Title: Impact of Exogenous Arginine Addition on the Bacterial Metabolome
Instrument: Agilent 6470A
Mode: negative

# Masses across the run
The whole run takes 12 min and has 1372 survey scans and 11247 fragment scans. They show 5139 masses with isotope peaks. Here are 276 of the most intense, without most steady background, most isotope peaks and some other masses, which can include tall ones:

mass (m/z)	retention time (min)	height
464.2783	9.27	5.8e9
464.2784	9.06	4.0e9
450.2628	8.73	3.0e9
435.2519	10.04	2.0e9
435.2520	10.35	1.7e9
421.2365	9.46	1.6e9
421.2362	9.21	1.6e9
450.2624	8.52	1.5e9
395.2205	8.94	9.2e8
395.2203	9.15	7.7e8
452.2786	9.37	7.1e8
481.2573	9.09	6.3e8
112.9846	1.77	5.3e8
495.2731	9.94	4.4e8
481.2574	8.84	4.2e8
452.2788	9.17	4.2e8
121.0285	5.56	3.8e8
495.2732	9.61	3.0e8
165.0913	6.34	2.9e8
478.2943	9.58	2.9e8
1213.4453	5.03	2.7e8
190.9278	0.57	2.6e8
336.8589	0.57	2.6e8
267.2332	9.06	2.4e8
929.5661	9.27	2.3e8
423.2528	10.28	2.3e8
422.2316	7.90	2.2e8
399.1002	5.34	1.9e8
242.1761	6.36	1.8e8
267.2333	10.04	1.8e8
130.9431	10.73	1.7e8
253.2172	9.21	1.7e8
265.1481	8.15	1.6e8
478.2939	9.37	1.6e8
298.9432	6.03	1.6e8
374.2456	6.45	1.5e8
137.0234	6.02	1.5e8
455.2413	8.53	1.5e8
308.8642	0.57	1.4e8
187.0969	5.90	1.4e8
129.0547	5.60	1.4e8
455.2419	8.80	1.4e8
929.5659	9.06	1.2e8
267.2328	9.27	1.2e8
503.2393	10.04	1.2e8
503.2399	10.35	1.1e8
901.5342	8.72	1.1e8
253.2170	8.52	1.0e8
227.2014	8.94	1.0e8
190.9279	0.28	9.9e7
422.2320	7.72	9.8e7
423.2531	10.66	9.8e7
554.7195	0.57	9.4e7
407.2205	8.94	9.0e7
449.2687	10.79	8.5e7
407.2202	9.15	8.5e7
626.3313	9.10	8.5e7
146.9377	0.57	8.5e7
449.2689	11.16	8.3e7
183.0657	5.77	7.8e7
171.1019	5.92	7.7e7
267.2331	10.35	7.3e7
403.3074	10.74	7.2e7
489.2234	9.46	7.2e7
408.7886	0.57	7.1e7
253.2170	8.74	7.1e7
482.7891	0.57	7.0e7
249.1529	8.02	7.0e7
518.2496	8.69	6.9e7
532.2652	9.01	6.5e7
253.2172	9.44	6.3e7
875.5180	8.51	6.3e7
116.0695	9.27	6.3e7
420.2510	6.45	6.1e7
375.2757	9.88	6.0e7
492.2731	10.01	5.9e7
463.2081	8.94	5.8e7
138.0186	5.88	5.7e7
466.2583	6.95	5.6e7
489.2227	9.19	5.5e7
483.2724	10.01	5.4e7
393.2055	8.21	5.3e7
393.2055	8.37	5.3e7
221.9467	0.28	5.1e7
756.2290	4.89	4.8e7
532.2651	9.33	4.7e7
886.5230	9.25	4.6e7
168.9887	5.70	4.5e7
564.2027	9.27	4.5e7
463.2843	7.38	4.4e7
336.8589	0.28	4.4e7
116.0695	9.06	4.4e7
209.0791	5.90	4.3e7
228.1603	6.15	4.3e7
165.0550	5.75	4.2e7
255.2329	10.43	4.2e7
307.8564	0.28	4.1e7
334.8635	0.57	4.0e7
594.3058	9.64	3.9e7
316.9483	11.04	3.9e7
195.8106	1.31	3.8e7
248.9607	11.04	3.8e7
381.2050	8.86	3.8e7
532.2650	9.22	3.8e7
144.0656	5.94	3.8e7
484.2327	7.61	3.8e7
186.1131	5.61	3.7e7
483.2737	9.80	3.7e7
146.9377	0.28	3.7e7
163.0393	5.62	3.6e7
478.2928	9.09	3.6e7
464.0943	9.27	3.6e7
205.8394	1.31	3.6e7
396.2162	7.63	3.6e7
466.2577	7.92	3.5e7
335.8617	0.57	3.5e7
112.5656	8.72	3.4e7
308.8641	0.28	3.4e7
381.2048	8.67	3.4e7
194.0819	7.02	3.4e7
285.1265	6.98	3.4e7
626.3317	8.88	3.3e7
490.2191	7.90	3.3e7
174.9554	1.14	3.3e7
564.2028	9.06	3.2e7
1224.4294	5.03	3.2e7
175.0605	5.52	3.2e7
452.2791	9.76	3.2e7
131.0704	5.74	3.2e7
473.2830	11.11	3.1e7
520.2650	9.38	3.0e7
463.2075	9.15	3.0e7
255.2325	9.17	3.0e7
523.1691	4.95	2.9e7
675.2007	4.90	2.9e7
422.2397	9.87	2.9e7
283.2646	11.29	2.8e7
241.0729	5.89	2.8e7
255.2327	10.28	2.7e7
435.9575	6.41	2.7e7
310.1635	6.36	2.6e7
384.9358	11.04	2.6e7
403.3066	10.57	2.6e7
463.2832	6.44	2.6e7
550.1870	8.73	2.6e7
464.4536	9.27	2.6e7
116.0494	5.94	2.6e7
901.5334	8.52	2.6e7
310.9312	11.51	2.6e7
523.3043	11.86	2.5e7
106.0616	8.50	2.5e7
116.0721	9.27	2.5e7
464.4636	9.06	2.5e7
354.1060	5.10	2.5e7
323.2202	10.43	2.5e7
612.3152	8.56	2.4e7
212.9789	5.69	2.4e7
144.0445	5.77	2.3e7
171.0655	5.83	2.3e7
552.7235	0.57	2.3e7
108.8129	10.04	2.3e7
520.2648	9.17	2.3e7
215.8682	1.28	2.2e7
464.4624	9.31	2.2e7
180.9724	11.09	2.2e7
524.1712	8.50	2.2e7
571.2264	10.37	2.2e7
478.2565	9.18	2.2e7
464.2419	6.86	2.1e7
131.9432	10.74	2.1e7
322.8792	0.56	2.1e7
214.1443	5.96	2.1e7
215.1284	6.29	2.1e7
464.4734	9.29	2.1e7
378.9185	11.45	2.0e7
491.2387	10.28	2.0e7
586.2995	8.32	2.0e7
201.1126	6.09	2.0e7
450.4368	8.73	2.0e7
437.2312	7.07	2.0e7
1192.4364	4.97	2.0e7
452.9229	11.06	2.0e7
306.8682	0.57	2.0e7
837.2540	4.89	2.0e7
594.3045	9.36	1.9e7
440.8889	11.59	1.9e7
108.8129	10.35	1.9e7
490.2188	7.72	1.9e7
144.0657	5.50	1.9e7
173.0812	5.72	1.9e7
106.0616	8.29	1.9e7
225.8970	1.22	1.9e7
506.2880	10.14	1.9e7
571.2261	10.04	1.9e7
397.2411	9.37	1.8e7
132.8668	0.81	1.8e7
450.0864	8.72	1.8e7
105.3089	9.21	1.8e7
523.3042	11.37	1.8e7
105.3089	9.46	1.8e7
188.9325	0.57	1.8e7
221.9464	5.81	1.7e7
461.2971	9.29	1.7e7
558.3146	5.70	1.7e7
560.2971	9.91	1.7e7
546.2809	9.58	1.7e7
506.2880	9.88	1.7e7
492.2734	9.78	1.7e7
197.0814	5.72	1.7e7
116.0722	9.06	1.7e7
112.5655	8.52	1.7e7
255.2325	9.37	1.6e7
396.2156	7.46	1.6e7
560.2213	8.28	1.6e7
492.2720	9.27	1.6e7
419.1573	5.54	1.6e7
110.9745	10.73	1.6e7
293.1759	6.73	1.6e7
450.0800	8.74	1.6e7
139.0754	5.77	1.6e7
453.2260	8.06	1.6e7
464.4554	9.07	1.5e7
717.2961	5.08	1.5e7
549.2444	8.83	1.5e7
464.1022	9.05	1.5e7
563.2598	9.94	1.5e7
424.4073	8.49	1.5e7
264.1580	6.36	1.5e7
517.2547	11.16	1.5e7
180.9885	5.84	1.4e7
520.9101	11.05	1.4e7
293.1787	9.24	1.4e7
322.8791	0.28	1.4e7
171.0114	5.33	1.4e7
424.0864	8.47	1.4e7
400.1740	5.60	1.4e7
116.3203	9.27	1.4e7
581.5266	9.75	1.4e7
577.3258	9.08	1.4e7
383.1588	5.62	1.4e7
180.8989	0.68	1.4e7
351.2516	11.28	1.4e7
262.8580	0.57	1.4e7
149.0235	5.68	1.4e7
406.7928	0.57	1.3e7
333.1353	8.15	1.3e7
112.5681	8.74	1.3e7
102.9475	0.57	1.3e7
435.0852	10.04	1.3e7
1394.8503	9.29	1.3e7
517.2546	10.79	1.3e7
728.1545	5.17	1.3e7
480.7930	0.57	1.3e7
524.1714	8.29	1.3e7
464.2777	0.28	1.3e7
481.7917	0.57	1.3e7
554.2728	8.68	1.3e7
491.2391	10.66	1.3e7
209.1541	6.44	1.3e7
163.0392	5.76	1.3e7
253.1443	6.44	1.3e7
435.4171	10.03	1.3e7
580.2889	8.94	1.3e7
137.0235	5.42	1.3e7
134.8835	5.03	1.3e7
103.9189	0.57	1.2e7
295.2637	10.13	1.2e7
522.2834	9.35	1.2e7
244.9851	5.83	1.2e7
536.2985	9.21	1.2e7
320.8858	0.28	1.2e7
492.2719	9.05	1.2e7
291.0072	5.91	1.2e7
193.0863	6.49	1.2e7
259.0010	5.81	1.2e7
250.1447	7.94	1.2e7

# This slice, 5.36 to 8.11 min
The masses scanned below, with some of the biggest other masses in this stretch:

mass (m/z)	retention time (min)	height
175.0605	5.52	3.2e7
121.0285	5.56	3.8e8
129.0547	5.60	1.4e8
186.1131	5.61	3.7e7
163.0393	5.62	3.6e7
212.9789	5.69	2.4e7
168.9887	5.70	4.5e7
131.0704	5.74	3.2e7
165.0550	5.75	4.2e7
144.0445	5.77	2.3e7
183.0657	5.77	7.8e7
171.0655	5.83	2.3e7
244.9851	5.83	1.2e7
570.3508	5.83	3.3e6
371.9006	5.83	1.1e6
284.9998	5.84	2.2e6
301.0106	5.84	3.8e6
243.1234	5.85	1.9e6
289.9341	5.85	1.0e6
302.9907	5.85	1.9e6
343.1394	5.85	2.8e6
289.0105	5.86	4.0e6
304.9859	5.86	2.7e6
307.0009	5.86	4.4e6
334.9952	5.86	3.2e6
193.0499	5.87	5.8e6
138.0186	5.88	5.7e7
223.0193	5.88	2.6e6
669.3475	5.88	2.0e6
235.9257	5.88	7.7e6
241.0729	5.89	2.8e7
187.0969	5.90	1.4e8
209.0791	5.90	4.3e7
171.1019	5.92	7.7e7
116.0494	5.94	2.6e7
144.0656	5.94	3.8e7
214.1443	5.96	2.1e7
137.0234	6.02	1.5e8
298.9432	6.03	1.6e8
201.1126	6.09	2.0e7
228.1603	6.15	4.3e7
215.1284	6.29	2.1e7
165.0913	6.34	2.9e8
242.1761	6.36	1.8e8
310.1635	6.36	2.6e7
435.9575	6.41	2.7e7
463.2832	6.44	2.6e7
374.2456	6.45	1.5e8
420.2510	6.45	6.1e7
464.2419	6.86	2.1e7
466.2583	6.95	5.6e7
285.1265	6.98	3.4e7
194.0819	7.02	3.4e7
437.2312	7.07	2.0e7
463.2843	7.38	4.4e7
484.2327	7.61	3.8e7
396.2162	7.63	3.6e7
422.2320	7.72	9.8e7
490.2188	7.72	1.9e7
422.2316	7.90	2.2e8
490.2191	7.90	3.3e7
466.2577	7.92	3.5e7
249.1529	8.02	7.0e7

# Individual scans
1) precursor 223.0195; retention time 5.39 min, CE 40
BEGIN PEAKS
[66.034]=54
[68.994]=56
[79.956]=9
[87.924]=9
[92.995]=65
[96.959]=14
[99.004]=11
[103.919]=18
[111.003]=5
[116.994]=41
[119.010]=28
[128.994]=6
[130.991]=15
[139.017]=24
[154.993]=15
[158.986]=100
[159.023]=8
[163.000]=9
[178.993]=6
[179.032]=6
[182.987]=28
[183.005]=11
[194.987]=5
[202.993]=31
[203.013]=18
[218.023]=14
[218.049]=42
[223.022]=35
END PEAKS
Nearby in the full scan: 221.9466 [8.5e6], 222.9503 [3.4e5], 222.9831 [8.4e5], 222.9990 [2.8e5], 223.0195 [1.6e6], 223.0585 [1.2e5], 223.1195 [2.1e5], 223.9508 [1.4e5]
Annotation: Ion formula probably C6H5F6O2-. Estimated probability 0.57. The spectrum may be mixed.
Assigned peaks:
68.994 CF3-
92.995 C3F3-
99.004 C5HF2-
116.994 C5F3-
119.010 C5H2F3-
130.991 C3F5- loss of C3H5FO2
139.017 C5H3F4- loss of CH2F2O2
158.986 C4F5O- loss of C2H5FO
159.023 C5H4F5- loss of CHFO2
178.993 C4HF6O- loss of C2H4O
182.987 C3HF6O2- loss of C3H4
194.987 C4HF6O2- loss of C2H4
203.013 C6H4F5O2- loss of HF

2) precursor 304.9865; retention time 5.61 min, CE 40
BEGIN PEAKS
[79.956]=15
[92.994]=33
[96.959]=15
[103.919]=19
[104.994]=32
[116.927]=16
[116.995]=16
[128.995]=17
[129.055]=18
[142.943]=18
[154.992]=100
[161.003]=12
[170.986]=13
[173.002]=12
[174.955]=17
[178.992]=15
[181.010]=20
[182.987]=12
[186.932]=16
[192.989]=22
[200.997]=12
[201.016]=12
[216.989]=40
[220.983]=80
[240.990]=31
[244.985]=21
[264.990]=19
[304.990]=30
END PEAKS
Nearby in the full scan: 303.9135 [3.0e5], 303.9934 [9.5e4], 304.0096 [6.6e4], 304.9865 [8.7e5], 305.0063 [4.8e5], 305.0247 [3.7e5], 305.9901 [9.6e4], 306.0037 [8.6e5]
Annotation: Ion formula probably C7H4F6NaO5-. This ion alone may not settle the call. Estimated probability 0.88.
Assigned peaks:
154.992 C5H2F2NaO2-
161.003 C4H4F2NaO3-
170.986 C5F5O-
173.002 C5H2F5O-
181.010 C6H4F3O3-
192.989 C5H2F4NaO2-
240.990 C6H3F5NaO3- loss of CHFO2
244.985 C5H3F5NaO4- loss of C2HFO

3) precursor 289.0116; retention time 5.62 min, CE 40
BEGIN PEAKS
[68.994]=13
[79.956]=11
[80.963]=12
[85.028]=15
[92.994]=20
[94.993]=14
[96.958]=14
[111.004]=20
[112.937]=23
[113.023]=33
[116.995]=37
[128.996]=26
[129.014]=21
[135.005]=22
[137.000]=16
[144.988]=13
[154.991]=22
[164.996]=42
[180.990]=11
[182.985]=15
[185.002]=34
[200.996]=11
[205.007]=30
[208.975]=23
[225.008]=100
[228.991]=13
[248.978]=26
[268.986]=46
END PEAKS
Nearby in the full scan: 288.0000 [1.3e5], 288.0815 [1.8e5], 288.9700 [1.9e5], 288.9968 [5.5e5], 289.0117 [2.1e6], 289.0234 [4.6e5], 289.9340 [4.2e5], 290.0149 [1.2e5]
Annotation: Formula candidates: C10H10FN2O3S2- 0.60. Under C10H10FN2O3S2-: fragment formulas: 248.978 C7H6FN2O3S2-, 228.991 C8H6FN2OS2-, 208.975 C6H6FO3S2-, 200.996 C7H6FN2S2-, 185.002 C6H5N2O3S-, 180.990 C4H6FN2OS2-, 164.996 C4H6FN2S2-, 154.991 C5H3N2O2S-, 144.988 C4H5N2S2-, 135.005 C3H7N2S2-, 113.023 C5H5O3-, 112.937 HO3S2-, 96.958 CH2FS2-.

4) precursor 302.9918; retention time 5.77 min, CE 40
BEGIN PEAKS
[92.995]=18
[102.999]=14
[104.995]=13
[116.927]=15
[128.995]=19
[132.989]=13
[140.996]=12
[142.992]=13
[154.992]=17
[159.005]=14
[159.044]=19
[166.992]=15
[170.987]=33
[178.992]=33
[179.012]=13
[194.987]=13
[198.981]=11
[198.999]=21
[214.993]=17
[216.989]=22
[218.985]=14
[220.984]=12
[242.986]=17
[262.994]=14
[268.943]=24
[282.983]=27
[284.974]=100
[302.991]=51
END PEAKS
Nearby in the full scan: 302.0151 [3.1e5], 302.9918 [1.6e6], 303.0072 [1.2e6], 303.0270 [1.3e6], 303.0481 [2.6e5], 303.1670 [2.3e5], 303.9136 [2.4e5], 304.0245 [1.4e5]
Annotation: Unassigned. The spectrum may be mixed.

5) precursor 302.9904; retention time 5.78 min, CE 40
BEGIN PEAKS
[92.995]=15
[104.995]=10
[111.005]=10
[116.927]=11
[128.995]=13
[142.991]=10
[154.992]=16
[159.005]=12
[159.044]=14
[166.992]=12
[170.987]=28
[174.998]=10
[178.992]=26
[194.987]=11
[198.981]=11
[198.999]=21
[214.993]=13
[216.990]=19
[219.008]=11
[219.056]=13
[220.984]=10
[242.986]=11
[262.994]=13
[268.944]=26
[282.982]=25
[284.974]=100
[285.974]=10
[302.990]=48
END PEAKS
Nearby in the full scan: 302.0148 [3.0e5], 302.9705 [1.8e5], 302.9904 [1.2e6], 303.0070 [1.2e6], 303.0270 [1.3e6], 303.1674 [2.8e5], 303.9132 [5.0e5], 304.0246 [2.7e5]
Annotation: No confident match or formula. The spectrum may be mixed.

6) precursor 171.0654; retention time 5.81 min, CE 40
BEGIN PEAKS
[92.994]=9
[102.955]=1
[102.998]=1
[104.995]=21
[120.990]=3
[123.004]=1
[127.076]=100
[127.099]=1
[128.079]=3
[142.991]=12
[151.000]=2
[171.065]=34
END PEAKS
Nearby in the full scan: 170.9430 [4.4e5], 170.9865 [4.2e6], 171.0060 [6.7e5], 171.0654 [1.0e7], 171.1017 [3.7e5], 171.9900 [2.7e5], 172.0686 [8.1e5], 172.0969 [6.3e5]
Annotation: Ion C8H11O4-, likely [M-H]- of C8H12O4; structure open. Estimated probability 0.97.
Ranked candidates for C8H12O4 [M-H]-:
1,4-Cyclohexanedicarboxylic acid, O=C(O)C1CCC(C(=O)O)CC1, p=0.30
1,3-Cyclohexanedicarboxylic acid, O=C(O)C1CCCC(C(=O)O)C1, p=0.06
cyclohexane-1,1-dicarboxylic acid, O=C(O)C1(C(=O)O)CCCCC1, p=0.05
1,2-Cyclohexanedicarboxylic acid, O=C(O)C1CCCCC1C(=O)O, p=0.04
something else, p=0.55
Assigned peaks:
127.076 C7H11O2- loss of CO2
171.065 precursor

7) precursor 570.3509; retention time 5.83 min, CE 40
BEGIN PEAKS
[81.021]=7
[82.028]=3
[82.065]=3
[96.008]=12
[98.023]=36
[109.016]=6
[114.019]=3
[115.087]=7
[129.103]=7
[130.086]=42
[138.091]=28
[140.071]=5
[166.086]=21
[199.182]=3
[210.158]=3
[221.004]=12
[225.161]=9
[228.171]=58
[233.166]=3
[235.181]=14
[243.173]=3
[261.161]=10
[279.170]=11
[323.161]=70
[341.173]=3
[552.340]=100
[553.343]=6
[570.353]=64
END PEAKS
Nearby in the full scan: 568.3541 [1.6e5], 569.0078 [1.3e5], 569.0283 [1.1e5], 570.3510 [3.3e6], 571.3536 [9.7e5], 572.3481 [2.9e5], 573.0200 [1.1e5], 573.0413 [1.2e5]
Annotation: No confident match or formula.

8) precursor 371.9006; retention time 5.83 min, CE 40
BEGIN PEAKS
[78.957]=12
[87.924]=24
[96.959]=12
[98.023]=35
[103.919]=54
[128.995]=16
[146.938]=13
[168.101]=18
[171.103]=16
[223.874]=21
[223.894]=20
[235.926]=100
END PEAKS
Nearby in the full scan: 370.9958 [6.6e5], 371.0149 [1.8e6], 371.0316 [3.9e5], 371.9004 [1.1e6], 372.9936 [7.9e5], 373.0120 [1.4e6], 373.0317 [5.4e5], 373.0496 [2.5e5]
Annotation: Likely inorganic or metal-containing ion. Estimated probability 0.65.

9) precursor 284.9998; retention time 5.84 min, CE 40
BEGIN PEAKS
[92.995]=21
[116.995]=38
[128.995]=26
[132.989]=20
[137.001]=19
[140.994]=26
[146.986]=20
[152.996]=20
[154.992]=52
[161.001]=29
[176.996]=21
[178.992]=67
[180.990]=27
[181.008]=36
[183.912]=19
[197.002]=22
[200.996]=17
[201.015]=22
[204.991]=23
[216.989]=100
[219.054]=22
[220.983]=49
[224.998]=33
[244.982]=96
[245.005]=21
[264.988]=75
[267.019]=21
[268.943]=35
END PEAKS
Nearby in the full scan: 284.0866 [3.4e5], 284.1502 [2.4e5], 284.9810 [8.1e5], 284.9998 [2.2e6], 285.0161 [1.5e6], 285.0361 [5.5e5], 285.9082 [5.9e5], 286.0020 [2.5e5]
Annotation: Mass differences fit CH2O2 + H2O to 220.983. The spectrum may be mixed.

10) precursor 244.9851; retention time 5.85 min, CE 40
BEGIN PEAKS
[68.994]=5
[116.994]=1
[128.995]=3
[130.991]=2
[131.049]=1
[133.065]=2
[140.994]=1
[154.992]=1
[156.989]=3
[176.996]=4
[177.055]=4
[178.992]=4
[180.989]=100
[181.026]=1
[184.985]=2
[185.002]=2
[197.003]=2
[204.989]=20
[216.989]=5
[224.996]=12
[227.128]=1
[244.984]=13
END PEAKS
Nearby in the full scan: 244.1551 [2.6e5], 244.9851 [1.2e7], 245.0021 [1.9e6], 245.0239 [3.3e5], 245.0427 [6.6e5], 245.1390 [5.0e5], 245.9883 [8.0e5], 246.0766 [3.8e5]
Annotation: Ion formula probably C8F7O-. This ion alone may not settle the call.

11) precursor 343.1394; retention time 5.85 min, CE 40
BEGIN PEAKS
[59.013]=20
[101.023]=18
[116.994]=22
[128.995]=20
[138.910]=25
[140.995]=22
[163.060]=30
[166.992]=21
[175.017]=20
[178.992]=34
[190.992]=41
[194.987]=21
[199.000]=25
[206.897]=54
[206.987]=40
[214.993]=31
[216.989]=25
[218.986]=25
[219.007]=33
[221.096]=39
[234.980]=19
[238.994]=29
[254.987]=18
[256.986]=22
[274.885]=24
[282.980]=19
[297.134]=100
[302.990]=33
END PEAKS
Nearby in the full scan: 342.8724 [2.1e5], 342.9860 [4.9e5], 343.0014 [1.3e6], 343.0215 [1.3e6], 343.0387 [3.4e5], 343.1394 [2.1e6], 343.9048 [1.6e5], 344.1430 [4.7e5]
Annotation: Composition C16H23O8-; not identified further. Much of the strong signal is not assigned to this ion. The spectrum may be mixed.

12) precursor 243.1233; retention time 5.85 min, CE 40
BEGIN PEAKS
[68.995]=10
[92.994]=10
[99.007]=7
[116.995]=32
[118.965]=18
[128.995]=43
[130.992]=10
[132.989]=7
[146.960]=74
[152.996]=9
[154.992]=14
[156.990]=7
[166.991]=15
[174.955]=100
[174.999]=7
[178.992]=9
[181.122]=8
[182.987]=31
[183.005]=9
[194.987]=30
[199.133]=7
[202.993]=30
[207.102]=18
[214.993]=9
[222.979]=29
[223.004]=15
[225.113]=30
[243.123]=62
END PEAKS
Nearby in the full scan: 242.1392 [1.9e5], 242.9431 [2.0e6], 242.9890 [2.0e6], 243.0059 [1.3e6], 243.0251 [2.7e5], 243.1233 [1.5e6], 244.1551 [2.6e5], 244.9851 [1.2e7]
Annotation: Ion C12H19O5-, likely [M-H]- of C12H20O5; structure open. Much of the strong signal is not assigned to this ion. The spectrum may be mixed.

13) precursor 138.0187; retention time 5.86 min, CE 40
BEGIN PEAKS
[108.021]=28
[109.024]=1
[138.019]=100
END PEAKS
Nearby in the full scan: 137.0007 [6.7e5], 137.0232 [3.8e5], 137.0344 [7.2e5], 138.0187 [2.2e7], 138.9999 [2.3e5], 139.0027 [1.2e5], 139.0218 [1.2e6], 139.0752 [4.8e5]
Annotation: Ion C6H4NO3-, likely [M-H]- of C6H5NO3; structure open.

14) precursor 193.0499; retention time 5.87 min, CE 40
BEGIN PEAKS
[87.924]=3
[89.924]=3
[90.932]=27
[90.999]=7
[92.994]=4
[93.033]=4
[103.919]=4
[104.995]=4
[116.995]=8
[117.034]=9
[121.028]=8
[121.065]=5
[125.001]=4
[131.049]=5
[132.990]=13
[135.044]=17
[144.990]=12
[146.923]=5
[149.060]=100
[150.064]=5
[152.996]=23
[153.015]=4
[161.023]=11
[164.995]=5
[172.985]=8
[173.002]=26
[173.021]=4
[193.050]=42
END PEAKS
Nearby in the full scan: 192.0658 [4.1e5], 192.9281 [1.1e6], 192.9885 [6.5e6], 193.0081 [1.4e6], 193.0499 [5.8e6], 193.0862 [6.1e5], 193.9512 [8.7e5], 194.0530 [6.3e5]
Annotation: Ion C10H9O4-, likely [M-H]- of C10H10O4; structure open. Estimated probability 0.90.
Assigned peaks:
117.034 C8H5O- loss of C2H4O3
121.028 C7H5O2- loss of C3H4O2
121.065 C8H9O- loss of C2O3
131.049 C9H7O- loss of CH2O3
135.044 C8H7O2- loss of C2H2O2
149.060 C9H9O2- loss of CO2
161.023 C9H5O3- loss of CH4O
193.050 precursor

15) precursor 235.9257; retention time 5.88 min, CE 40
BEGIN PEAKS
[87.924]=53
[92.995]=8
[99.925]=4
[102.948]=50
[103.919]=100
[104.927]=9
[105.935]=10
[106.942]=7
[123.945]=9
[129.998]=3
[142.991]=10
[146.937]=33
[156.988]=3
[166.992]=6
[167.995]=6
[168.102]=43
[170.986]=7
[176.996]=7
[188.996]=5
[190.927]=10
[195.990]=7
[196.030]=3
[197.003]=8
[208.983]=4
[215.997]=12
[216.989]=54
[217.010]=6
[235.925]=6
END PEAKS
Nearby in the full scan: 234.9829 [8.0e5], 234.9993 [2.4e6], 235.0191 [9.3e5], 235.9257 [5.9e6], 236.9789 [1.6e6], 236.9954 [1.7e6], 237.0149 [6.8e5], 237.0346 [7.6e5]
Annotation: Likely inorganic or metal-containing ion. A better scan would help confirm this. Estimated probability 0.78.

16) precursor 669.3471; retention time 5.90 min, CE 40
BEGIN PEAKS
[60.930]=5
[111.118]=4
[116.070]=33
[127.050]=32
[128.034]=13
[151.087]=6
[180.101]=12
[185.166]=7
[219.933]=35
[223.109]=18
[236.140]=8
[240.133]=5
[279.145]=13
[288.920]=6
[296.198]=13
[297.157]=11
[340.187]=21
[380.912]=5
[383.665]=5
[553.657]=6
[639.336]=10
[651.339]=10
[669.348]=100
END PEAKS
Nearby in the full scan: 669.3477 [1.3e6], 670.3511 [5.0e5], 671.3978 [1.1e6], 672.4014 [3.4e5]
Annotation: Mass differences fit CH2O to 639.336.

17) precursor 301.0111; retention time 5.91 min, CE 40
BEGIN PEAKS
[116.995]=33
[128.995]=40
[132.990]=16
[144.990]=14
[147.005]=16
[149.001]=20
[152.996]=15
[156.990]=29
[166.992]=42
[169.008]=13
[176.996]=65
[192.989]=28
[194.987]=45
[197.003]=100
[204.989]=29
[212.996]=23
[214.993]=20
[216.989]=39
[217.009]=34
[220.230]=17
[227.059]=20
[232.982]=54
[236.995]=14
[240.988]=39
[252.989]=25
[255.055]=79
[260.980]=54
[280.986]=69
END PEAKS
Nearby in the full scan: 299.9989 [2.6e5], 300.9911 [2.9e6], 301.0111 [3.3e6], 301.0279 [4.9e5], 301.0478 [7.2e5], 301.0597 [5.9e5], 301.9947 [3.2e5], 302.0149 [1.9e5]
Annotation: Mass differences fit C2H4O2 to 240.988. The spectrum may be mixed.

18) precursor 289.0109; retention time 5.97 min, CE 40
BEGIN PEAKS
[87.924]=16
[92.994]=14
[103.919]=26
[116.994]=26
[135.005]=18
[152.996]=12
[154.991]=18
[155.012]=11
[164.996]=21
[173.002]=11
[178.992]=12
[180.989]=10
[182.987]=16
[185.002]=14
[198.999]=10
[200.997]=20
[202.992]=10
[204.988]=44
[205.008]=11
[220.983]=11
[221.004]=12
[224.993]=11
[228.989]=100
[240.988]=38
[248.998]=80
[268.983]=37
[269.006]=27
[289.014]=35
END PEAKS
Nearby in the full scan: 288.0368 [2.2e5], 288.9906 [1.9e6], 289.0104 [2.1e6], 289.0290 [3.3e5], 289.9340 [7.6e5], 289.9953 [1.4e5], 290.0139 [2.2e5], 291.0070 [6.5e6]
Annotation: Mass differences fit C2H4O2 to 228.989. The spectrum may be mixed.

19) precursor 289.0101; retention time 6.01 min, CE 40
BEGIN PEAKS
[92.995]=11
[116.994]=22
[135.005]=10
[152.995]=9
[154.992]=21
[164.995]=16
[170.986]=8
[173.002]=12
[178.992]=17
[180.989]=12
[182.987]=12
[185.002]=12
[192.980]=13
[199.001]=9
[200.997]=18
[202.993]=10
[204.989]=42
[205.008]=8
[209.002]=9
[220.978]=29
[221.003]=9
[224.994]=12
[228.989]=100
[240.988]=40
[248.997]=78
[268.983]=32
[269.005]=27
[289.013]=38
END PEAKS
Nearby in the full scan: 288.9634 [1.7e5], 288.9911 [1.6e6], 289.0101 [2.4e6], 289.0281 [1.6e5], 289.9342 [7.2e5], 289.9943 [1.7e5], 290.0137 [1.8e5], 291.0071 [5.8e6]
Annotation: Mass differences fit C2H4O2 to 228.989, CH2O2 + H2O to 224.994.

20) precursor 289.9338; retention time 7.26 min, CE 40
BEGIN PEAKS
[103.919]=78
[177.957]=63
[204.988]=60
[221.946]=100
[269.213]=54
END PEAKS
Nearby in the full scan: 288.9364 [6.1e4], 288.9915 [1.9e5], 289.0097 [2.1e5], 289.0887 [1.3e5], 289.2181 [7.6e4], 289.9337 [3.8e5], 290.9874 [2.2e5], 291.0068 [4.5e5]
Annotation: Likely inorganic or metal-containing ion. Estimated probability 0.65.

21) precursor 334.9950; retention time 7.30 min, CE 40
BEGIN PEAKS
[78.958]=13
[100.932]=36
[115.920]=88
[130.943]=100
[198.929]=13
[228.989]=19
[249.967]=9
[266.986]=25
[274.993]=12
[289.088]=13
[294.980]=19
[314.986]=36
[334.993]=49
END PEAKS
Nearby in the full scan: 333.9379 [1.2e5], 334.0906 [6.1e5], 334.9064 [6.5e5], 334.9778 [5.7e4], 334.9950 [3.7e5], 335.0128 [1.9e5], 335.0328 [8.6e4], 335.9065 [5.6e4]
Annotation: Likely inorganic or metal-containing ion. Estimated probability 0.80. The spectrum may be mixed.

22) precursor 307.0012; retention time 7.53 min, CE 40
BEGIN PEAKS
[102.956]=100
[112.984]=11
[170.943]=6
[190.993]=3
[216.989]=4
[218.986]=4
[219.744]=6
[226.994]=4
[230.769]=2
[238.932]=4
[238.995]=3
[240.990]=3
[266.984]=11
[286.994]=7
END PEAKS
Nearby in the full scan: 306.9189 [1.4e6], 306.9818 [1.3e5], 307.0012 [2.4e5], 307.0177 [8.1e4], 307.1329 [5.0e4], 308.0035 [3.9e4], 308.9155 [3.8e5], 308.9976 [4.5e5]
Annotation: Likely inorganic or metal-containing ion. Estimated probability 0.80. The spectrum may be mixed.

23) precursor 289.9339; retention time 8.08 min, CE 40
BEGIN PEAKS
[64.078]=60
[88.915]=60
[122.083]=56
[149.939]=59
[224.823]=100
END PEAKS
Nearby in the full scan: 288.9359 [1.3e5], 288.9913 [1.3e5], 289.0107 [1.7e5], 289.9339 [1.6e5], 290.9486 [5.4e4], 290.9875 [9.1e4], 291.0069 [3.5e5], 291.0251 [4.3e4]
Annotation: Likely inorganic or metal-containing ion. Estimated probability 0.65.

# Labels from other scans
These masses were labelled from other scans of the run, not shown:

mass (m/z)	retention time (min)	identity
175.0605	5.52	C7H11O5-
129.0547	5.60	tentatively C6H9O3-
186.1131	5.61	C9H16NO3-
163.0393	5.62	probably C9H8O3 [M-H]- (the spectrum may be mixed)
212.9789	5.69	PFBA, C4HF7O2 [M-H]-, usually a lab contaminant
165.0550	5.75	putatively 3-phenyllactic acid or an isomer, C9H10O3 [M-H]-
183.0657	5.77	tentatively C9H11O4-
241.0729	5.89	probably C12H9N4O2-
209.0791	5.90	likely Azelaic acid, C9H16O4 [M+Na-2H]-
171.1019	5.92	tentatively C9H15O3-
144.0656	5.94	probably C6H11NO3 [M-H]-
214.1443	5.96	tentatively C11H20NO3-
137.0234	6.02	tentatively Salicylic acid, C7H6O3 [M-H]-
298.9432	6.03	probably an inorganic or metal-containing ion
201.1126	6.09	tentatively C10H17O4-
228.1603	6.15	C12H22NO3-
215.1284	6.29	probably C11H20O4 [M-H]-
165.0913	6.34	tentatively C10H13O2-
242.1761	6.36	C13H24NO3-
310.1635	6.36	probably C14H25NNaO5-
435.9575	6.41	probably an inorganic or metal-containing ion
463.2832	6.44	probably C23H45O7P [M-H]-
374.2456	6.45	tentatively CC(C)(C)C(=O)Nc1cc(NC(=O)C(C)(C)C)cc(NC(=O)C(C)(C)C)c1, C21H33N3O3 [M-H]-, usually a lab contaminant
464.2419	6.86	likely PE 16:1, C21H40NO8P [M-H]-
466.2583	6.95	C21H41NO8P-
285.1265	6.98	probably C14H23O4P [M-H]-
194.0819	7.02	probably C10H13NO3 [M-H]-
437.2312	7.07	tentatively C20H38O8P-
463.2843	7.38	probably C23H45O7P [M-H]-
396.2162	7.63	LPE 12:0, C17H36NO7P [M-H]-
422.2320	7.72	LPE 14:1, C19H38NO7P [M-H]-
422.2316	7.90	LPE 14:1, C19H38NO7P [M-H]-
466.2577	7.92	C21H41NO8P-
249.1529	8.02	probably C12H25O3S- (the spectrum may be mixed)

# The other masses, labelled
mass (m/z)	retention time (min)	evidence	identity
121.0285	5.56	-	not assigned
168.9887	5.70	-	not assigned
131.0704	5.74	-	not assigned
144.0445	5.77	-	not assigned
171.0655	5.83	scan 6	probably C8H12O4 [M-H]-
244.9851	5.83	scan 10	tentatively C8F7O-
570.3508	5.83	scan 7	not assigned
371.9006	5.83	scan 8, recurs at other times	probably an inorganic or metal-containing ion (perhaps background, or a peak's tail)
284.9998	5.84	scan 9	not assigned
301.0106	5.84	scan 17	not assigned
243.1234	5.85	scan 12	probably C12H20O5 [M-H]- (the spectrum may be mixed)
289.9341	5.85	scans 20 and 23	probably an inorganic or metal-containing ion
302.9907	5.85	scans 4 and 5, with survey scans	probably an isotope peak of 300.9913
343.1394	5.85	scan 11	probably C16H23O8- (the spectrum may be mixed)
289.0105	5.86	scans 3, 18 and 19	not assigned
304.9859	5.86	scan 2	tentatively C7H4F6NaO5-
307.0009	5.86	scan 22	probably an inorganic or metal-containing ion
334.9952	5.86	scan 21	probably an inorganic or metal-containing ion
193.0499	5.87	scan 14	probably C10H10O4 [M-H]-
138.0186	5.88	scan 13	probably C6H5NO3 [M-H]-
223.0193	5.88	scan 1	tentatively C6H5F6O2- (the spectrum may be mixed)
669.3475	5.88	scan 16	not assigned
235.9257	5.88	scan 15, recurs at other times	probably an inorganic or metal-containing ion (perhaps background, or a peak's tail)
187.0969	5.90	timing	probably [M-H]- of the molecule that gives 209.0791 (likely Azelaic acid)
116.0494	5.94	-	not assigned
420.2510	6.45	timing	probably [M+HCOO]- of the molecule that gives 374.2456 (C21H33N3O3), usually a lab contaminant
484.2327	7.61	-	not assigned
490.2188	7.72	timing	probably [M-H+HCOONa]- of the molecule that gives 422.2320 (LPE 14:1)
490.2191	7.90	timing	probably [M-H+HCOONa]- of the molecule that gives 422.2316 (LPE 14:1)

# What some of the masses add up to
- At 5.90 min, 2 masses probably come from one molecule, likely Azelaic acid (C9H16O4): 209.0791 [M+Na-2H]- and 187.0969 [M-H]-.
- At 6.45 min, 2 masses probably come from one molecule, tentatively CC(C)(C)C(=O)Nc1cc(NC(=O)C(C)(C)C)cc(NC(=O)C(C)(C)C)c1 (C21H33N3O3), usually a lab contaminant: 374.2456 [M-H]- and 420.2510 [M+HCOO]-.
- At 7.72 min, 2 masses probably come from one molecule, LPE 14:1 (C19H38NO7P): 422.2320 [M-H]- and 490.2188 [M-H+HCOONa]-.
- At 7.90 min, 2 masses probably come from one molecule, LPE 14:1 (C19H38NO7P): 422.2316 [M-H]- and 490.2191 [M-H+HCOONa]-.